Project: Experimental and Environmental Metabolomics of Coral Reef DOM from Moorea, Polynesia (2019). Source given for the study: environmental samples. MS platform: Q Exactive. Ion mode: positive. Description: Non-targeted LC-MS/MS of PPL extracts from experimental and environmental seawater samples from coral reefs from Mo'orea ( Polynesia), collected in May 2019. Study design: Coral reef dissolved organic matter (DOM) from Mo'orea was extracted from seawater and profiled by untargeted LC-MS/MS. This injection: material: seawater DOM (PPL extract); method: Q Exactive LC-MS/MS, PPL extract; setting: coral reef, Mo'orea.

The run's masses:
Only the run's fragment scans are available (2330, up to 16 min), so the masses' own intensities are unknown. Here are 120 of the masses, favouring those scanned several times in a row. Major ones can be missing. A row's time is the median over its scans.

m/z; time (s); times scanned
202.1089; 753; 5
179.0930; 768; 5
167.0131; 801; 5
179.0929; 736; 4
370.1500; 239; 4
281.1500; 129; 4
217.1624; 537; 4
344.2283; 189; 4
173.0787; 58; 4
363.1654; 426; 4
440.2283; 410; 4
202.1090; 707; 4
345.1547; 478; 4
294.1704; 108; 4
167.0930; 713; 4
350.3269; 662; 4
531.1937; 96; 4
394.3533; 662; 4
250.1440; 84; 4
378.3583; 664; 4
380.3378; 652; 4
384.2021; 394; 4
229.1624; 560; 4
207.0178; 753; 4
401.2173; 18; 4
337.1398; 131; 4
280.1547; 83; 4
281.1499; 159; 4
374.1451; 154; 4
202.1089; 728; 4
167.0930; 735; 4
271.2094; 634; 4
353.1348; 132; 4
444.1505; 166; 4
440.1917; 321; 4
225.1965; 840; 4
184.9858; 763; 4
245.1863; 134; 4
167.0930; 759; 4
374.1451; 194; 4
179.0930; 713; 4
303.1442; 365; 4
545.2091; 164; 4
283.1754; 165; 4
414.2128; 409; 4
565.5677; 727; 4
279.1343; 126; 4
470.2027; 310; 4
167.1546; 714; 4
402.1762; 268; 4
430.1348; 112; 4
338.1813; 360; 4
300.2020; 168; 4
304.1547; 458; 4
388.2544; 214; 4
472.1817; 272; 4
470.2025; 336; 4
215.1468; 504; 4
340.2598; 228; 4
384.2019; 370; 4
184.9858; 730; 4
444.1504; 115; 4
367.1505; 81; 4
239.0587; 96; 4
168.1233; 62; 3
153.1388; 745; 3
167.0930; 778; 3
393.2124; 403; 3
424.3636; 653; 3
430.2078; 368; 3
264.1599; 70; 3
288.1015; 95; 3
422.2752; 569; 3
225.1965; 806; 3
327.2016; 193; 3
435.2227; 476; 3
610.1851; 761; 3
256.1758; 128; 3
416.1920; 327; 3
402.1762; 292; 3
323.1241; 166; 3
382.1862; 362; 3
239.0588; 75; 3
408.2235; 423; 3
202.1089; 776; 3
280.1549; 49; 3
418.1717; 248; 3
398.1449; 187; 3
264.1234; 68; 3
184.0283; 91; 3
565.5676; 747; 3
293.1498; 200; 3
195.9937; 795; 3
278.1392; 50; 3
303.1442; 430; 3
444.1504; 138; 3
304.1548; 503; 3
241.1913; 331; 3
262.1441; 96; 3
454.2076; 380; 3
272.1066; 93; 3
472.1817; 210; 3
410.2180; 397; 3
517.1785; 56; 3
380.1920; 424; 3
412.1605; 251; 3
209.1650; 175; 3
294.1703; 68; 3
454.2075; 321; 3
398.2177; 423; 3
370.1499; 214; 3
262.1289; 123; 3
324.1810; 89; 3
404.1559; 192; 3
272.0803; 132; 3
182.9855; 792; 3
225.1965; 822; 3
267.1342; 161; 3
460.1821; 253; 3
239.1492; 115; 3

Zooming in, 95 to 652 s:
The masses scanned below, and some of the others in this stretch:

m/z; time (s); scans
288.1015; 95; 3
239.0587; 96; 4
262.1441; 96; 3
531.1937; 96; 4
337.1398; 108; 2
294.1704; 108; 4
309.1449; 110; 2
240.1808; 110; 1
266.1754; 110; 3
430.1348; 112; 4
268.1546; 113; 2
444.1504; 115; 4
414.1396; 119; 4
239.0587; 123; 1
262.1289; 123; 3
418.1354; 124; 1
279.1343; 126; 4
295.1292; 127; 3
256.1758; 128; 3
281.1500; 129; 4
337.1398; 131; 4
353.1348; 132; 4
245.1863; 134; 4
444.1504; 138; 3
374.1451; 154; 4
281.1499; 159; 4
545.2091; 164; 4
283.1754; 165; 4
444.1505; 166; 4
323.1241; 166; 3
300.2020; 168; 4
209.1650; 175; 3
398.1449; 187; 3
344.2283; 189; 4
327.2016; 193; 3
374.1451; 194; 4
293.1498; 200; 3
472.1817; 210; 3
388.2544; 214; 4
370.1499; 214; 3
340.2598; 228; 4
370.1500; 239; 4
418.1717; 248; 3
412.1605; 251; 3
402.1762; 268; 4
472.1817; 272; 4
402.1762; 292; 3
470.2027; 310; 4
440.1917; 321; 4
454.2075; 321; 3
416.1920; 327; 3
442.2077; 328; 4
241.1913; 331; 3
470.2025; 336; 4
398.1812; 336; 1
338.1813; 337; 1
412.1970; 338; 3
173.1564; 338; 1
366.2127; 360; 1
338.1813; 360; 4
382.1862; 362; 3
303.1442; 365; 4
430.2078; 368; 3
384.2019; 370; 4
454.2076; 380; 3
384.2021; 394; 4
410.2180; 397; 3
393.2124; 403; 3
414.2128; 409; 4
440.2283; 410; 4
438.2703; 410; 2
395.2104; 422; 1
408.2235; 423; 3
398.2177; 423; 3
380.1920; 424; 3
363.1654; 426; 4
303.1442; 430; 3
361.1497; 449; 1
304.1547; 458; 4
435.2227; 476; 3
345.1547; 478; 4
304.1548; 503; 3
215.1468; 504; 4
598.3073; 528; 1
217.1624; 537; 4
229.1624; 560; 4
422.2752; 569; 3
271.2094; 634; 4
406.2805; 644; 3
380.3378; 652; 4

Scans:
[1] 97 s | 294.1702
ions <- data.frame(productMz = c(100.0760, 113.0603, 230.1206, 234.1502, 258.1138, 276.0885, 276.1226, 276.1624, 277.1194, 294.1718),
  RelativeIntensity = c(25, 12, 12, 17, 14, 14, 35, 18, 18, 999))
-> Ion formula probably C16H24NO4+.

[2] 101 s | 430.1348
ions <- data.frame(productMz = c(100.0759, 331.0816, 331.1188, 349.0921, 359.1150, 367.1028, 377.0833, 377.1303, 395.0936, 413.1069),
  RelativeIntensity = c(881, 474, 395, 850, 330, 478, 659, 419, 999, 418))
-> Composition C18H24NO11+; not identified further. (p = 0.99).
Peak formulas, by exact mass:
  367.1028 = C17H19O9+ loss of CH5NO2
  349.0921 = C17H17O8+
  331.0816 = C17H15O7+

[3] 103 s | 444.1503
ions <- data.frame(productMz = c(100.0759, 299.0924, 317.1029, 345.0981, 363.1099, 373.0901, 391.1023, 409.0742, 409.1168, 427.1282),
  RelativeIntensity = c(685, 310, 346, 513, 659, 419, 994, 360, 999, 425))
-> Composition C19H26NO11+; not identified further. (p = 1.00).
Peak formulas, by exact mass:
  391.1023 = C19H19O9+ loss of 2 H2O + NH3
  345.0981 = C18H17O7+
  317.1029 = C17H17O6+
  299.0924 = C17H15O5+

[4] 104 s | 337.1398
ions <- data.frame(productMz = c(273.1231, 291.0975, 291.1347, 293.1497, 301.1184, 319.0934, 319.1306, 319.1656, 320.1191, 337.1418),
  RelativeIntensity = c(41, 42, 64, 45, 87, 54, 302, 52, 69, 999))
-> C16H21N2O6+; most likely C16H20N2O6 as [M+H]+. No structure assigned.

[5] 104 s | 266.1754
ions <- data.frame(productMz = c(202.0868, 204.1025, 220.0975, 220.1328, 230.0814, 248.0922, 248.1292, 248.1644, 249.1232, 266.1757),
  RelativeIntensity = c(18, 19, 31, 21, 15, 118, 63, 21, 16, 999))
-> Composition C15H24NO3+; not identified further.

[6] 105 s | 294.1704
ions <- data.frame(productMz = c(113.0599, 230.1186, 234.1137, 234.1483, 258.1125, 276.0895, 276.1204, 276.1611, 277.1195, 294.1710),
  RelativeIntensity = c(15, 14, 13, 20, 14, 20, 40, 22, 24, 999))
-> Composition C16H24NO4+; not identified further. (p = 0.95).
Peak formulas, by exact mass:
  294.1710 = C16H24NO4+ (precursor)
  234.1483 = C14H20NO2+ loss of C2H4O2
  234.1137 = C13H16NO3+ loss of C3H8O
  230.1186 = C14H16NO2+
  113.0599 = C6H9O2+

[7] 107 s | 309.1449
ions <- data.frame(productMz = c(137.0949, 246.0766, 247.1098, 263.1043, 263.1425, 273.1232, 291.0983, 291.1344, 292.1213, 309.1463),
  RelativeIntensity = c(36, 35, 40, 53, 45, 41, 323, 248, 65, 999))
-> Composition C15H21N2O5+; not identified further. This scan alone may not settle the call.

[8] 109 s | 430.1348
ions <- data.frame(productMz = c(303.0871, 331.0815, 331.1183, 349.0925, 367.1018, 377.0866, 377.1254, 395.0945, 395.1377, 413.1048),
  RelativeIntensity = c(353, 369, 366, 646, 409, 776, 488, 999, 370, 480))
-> Composition C18H24NO11+; not identified further. (p = 0.99).
Peak formulas, by exact mass:
  377.0866 = C18H17O9+ loss of 2 H2O + NH3
  367.1018 = C17H19O9+ loss of CH5NO2
  349.0925 = C17H17O8+
  331.0815 = C17H15O7+
  303.0871 = C16H15O6+

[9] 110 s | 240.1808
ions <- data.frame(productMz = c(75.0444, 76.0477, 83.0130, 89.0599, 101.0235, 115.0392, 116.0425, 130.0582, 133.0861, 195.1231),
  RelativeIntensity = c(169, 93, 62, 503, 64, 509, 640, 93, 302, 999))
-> C10H26NO5+; most likely C10H22O5 as [M+NH4]+. No structure assigned. (p = 0.88).
Peak formulas, by exact mass:
  195.1231 = C8H19O5+ loss of C2H7N
  115.0392 = C5H7O3+
  101.0235 = C4H5O3+
  89.0599 = C4H9O2+
  83.0130 = C4H3O2+
  75.0444 = C3H7O2+

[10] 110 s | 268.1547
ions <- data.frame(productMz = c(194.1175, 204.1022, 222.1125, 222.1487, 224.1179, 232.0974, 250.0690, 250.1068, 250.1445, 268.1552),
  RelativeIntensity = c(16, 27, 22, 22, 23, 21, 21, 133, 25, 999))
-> Composition C14H22NO4+; not identified further.

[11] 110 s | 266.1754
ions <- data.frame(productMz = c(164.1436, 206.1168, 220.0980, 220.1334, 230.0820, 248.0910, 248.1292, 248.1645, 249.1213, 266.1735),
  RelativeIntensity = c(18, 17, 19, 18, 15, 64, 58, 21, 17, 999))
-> Mass differences fit H2O to 248.1645, C2H6O to 220.1334. Small ions: 164.1436 C11H18N+.

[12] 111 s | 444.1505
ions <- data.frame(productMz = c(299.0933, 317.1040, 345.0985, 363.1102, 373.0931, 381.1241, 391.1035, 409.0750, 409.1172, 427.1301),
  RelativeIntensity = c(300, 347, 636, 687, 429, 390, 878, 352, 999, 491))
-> Composition C19H26NO11+; not identified further. This scan alone may not settle the call.

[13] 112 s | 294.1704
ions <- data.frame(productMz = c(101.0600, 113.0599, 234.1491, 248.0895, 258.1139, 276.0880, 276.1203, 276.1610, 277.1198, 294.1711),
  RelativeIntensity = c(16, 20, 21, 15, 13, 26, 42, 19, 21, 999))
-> Ion formula probably C16H24NO4+. (p = 0.78).
Peak formulas, by exact mass:
  294.1711 = C16H24NO4+ (precursor)
  234.1491 = C14H20NO2+ loss of C2H4O2
  113.0599 = C6H9O2+
  101.0600 = C5H9O2+

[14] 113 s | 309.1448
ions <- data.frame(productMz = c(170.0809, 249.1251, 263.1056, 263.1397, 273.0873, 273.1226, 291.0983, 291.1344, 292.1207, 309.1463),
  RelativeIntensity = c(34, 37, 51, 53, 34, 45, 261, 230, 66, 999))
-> Composition C15H21N2O5+; not identified further.

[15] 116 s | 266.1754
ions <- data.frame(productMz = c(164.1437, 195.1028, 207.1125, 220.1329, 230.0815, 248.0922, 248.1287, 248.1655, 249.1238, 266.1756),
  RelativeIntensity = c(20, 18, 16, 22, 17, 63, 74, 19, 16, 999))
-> Ion formula probably C15H24NO3+.

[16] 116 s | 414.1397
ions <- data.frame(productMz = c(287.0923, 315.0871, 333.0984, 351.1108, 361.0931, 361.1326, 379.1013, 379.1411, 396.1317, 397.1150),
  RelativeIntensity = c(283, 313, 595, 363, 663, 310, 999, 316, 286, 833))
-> C18H24NO10+; most likely C18H20O10 as [M+NH4]+. No structure assigned.

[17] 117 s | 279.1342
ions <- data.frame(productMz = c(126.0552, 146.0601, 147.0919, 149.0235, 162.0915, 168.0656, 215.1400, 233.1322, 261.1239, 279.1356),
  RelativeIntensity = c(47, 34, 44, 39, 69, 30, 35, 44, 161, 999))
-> Composition C14H19N2O4+; not identified further. This scan alone may not settle the call. (p = 0.95).
Peak formulas, by exact mass:
  279.1356 = C14H19N2O4+ (precursor)
  261.1239 = C14H17N2O3+ loss of H2O
  168.0656 = C8H10NO3+
  162.0915 = C10H12NO+
  149.0235 = C8H5O3+
  147.0919 = C9H11N2+
  146.0601 = C9H8NO+
  126.0552 = C6H8NO2+

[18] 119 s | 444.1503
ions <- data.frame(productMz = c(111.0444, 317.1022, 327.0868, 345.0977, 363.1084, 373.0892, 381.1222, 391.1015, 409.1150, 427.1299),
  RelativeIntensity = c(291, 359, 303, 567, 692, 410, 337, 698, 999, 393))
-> Composition C19H26NO11+; not identified further. (p = 1.00).
Peak formulas, by exact mass:
  363.1084 = C18H19O8+
  345.0977 = C18H17O7+
  327.0868 = C18H15O6+
  317.1022 = C17H17O6+
  111.0444 = C6H7O2+

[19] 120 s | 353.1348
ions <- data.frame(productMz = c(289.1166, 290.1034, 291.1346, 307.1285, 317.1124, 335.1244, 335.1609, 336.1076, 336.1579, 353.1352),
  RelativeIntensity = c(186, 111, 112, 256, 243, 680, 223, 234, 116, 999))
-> Ion formula probably C16H21N2O7+. (p = 0.60).
Peak formulas, by exact mass:
  353.1352 = C16H21N2O7+ (precursor)
  336.1076 = C16H18NO7+ loss of NH3
  335.1244 = C16H19N2O6+ loss of H2O
  307.1285 = C15H19N2O5+ loss of CH2O2
  291.1346 = C15H19N2O4+ loss of CH2O3
  290.1034 = C15H16NO5+ loss of CH5NO2
  289.1166 = C12H19NO7+•

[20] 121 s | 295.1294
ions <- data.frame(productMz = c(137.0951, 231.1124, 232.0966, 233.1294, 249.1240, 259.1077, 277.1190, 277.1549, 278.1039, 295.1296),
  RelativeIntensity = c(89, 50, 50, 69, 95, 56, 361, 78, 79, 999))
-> Composition C14H19N2O5+; not identified further. This scan alone may not settle the call. (p = 0.98).
Peak formulas, by exact mass:
  295.1296 = C14H19N2O5+ (precursor)
  277.1190 = C14H17N2O4+ loss of H2O
  259.1077 = C14H15N2O3+ loss of 2 H2O
  249.1240 = C13H17N2O3+ loss of CH2O2
  233.1294 = C13H17N2O2+ loss of CH2O3
  232.0966 = C13H14NO3+ loss of CH5NO2
  231.1124 = C13H15N2O2+ loss of CH2O2 + H2O

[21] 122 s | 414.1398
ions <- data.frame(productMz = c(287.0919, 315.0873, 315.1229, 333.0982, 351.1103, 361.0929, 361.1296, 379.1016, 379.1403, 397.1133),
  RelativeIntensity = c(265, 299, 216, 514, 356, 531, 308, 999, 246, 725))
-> Composition C18H24NO10+; not identified further. (p = 0.96).
Peak formulas, by exact mass:
  397.1133 = C18H21O10+ loss of NH3
  361.0929 = C18H17O8+ loss of 2 H2O + NH3
  333.0982 = C17H17O7+
  315.0873 = C17H15O6+
  287.0919 = C16H15O5+

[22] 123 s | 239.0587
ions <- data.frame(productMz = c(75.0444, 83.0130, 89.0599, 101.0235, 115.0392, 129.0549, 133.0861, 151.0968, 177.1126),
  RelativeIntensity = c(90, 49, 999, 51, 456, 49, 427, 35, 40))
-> Ion formula probably C8H15O6S+. (p = 0.55).
Peak formulas, by exact mass:
  133.0861 = C6H13O3+
  129.0549 = C6H9O3+
  115.0392 = C5H7O3+
  101.0235 = C4H5O3+
  89.0599 = C4H9O2+
  83.0130 = C4H3O2+
  75.0444 = C3H7O2+

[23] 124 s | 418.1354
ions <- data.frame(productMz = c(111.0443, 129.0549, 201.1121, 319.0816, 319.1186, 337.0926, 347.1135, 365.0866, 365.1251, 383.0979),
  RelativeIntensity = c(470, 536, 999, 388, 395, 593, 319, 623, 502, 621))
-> C17H24NO11+; most likely C17H20O11 as [M+NH4]+. No structure assigned. (p = 0.89).
Peak formulas, by exact mass:
  383.0979 = C17H19O10+ loss of H2O + NH3
  365.0866 = C17H17O9+ loss of 2 H2O + NH3
  337.0926 = C16H17O8+
  319.0816 = C16H15O7+
  201.1121 = C10H17O4+
  129.0549 = C6H9O3+
  111.0443 = C6H7O2+

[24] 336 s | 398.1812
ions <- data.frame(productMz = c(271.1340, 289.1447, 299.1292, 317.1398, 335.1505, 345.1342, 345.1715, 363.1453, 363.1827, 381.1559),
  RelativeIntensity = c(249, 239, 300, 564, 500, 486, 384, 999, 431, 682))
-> C19H28NO8+; most likely C19H24O8 as [M+NH4]+. No structure assigned. (p = 0.98).
Peak formulas, by exact mass:
  381.1559 = C19H25O8+ loss of NH3
  363.1453 = C19H23O7+ loss of H2O + NH3
  345.1342 = C19H21O6+ loss of 2 H2O + NH3
  289.1447 = C17H21O4+
  271.1340 = C17H19O3+

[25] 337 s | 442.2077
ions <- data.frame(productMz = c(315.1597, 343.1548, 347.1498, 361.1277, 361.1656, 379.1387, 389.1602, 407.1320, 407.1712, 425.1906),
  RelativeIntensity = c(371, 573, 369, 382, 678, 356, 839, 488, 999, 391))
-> C21H32NO9+; most likely C21H28O9 as [M+NH4]+. No structure assigned. (p = 0.99).
Peak formulas, by exact mass:
  407.1712 = C21H27O8+ loss of H2O + NH3
  389.1602 = C21H25O7+ loss of 2 H2O + NH3
  379.1387 = C19H23O8+
  361.1656 = C20H25O6+
  361.1277 = C19H21O7+
  347.1498 = C19H23O6+
  343.1548 = C20H23O5+
  315.1597 = C19H23O4+

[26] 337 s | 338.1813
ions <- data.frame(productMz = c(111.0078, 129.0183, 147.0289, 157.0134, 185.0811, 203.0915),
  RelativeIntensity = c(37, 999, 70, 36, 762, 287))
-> C14H28NO8+; most likely C14H24O8 as [M+NH4]+. No structure assigned. (p = 0.99).
Peak formulas, by exact mass:
  203.0915 = C9H15O5+
  185.0811 = C9H13O4+
  147.0289 = C5H7O5+
  129.0183 = C5H5O4+

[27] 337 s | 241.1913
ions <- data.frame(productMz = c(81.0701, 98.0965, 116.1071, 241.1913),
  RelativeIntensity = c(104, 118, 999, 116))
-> Composition C13H25N2O2+; not identified further. (p = 1.00). Class: Organooxygen compounds.
Peak formulas, by exact mass:
  241.1913 = C13H25N2O2+ (precursor)
  116.1071 = C6H14NO+
  98.0965 = C6H12N+
  81.0701 = C6H9+

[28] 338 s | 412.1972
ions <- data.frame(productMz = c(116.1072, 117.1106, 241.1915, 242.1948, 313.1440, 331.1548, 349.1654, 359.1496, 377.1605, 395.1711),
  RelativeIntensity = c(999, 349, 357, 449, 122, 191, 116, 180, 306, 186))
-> Composition C20H30NO8+; not identified further. (p = 0.98).
Peak formulas, by exact mass:
  395.1711 = C20H27O8+ loss of NH3
  377.1605 = C20H25O7+ loss of H2O + NH3
  359.1496 = C20H23O6+ loss of 2 H2O + NH3
  349.1654 = C19H25O6+ loss of CH5NO2
  331.1548 = C19H23O5+
  313.1440 = C19H21O4+

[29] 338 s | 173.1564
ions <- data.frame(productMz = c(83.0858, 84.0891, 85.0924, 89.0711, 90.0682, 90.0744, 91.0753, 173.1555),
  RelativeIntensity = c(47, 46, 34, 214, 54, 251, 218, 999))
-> No confident match or formula.

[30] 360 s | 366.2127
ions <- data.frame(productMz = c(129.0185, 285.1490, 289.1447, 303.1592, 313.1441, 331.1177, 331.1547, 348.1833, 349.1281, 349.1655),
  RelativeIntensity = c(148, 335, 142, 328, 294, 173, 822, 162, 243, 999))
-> Small ions: 129.0185 C5H5O4+.

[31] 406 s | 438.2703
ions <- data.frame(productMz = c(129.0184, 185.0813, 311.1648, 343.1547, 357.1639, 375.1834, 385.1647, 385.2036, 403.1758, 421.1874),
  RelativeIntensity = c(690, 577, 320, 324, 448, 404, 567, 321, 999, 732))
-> C20H40NO9+; most likely C20H36O9 as [M+NH4]+. No structure assigned. Much of the strong signal is not assigned to this ion.

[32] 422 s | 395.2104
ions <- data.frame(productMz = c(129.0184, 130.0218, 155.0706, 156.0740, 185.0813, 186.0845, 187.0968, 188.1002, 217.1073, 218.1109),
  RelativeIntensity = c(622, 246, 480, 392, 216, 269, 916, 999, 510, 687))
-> C17H32NO9+; most likely C17H28O9 as [M+NH4]+. No structure assigned. (p = 0.86) Class: Carboxylic acids and derivatives. What was isolated is the M+1 isotope of that ion.

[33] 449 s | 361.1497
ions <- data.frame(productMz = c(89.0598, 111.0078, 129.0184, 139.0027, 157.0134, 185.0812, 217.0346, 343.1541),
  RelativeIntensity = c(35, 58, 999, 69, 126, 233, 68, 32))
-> C16H25O9+; most likely C16H24O9 as [M+H]+. No structure assigned. (p = 0.72).
Peak formulas, by exact mass:
  217.0346 = C8H9O7+
  185.0812 = C9H13O4+
  157.0134 = C6H5O5+
  129.0184 = C5H5O4+
  111.0078 = C5H3O3+

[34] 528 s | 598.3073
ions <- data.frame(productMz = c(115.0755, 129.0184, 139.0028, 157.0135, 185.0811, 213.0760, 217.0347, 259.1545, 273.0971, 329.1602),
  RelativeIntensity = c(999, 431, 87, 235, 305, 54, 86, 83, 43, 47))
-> Small ions: 157.0135 C6H5O5+, 129.0184 C5H5O4+, 115.0755 C6H11O2+.

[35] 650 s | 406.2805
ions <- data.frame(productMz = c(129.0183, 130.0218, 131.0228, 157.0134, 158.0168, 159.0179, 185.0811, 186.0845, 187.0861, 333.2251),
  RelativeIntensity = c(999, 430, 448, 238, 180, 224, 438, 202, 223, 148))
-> C20H40NO7+; most likely C20H36O7 as [M+NH4]+. No structure assigned.

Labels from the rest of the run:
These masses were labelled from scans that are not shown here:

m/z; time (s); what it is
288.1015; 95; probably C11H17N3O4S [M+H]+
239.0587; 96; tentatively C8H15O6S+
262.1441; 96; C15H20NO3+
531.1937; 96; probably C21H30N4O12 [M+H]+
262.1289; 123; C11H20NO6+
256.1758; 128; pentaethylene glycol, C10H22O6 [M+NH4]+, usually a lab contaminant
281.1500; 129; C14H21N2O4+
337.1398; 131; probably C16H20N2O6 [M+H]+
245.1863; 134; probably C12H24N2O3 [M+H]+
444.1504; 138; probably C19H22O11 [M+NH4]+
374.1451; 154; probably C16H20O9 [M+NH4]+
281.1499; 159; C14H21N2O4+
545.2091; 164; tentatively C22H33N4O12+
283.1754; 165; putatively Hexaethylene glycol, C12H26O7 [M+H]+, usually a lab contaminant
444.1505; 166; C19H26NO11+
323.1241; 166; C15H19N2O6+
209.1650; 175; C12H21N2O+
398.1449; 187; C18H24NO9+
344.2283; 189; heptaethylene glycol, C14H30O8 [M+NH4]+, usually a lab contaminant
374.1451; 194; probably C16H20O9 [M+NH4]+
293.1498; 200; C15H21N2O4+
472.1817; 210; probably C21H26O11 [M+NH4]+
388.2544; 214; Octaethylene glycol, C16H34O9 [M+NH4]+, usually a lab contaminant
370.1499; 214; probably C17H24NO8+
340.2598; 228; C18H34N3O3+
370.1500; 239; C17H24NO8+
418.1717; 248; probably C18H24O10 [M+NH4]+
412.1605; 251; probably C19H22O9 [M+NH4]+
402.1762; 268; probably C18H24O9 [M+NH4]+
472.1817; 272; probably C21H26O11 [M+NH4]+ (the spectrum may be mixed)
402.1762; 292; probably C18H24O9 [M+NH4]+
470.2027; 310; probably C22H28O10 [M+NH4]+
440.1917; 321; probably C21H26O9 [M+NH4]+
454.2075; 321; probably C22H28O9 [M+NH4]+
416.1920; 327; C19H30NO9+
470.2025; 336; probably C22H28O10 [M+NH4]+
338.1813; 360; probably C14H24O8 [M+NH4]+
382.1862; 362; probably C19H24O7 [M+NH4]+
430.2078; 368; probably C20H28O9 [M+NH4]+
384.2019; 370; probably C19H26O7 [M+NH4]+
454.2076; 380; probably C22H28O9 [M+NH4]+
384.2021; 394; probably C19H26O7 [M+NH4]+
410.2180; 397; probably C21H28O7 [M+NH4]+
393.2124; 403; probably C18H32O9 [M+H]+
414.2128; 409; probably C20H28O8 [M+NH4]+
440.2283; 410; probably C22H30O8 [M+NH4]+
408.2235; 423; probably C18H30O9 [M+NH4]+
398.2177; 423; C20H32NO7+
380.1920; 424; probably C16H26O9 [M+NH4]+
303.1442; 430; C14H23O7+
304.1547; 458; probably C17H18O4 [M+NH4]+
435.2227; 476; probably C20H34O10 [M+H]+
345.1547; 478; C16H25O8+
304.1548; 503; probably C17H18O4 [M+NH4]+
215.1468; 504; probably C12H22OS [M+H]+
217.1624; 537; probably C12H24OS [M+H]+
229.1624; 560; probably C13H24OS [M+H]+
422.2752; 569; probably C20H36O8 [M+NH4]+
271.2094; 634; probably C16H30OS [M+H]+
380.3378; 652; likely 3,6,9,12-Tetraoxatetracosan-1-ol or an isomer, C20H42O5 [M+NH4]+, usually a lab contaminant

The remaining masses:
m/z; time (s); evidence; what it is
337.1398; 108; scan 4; probably C16H20N2O6 [M+H]+
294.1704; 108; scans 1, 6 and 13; tentatively C16H24NO4+
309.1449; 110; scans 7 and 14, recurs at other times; probably C15H21N2O5+ (perhaps background, or a peak's tail)
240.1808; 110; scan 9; probably C10H22O5 [M+NH4]+
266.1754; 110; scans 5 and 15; probably C15H24NO3+
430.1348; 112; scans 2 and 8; C18H24NO11+
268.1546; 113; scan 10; probably C14H22NO4+
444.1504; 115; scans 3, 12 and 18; C19H26NO11+
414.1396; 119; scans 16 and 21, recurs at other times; probably C18H20O10 [M+NH4]+ (perhaps background, or a peak's tail)
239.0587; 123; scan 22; tentatively C8H15O6S+
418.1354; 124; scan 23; probably C17H20O11 [M+NH4]+
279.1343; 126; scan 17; probably C14H19N2O4+
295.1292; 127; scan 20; probably C14H19N2O5+
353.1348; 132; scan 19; tentatively C16H21N2O7+
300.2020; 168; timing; probably [M+NH4]+ of the molecule that gives 283.1754 (putatively Hexaethylene glycol), usually a lab contaminant
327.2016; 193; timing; probably [M+H]+ of the molecule that gives 344.2283 (heptaethylene glycol), usually a lab contaminant
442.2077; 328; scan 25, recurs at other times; probably C21H28O9 [M+NH4]+ (perhaps background, or a peak's tail)
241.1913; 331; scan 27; C13H25N2O2+
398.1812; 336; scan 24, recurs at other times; probably C19H24O8 [M+NH4]+ (perhaps background, or a peak's tail)
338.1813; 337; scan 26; probably C14H24O8 [M+NH4]+
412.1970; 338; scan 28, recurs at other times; C20H30NO8+ (perhaps background, or a peak's tail)
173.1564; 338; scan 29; unknown
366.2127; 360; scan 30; unknown
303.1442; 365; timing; probably [M+H-H2O]+ of the molecule that gives 338.1813 (C14H24O8)
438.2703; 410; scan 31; probably C20H36O9 [M+NH4]+ (the spectrum may be mixed)
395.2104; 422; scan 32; perhaps an isotope peak of C17H32NO9+
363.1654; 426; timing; probably [M+H]+ of the molecule that gives 380.1920 (C16H26O9)
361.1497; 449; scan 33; probably C16H24O9 [M+H]+
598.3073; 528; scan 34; unknown
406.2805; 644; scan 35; probably C20H36O7 [M+NH4]+

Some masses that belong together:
- At 165 s, 2 masses probably come from one molecule, putatively Hexaethylene glycol (C12H26O7), usually a lab contaminant: 283.1754 [M+H]+ and 300.2020 [M+NH4]+.
- At 189 s, 2 masses probably come from one molecule, heptaethylene glycol (C14H30O8), usually a lab contaminant: 344.2283 [M+NH4]+ and 327.2016 [M+H]+.
- At 360 s, 2 masses probably come from one molecule, C14H24O8: 338.1813 [M+NH4]+ and 303.1442 [M+H-H2O]+.
- At 424 s, 2 masses probably come from one molecule, C16H26O9: 380.1920 [M+NH4]+ and 363.1654 [M+H]+.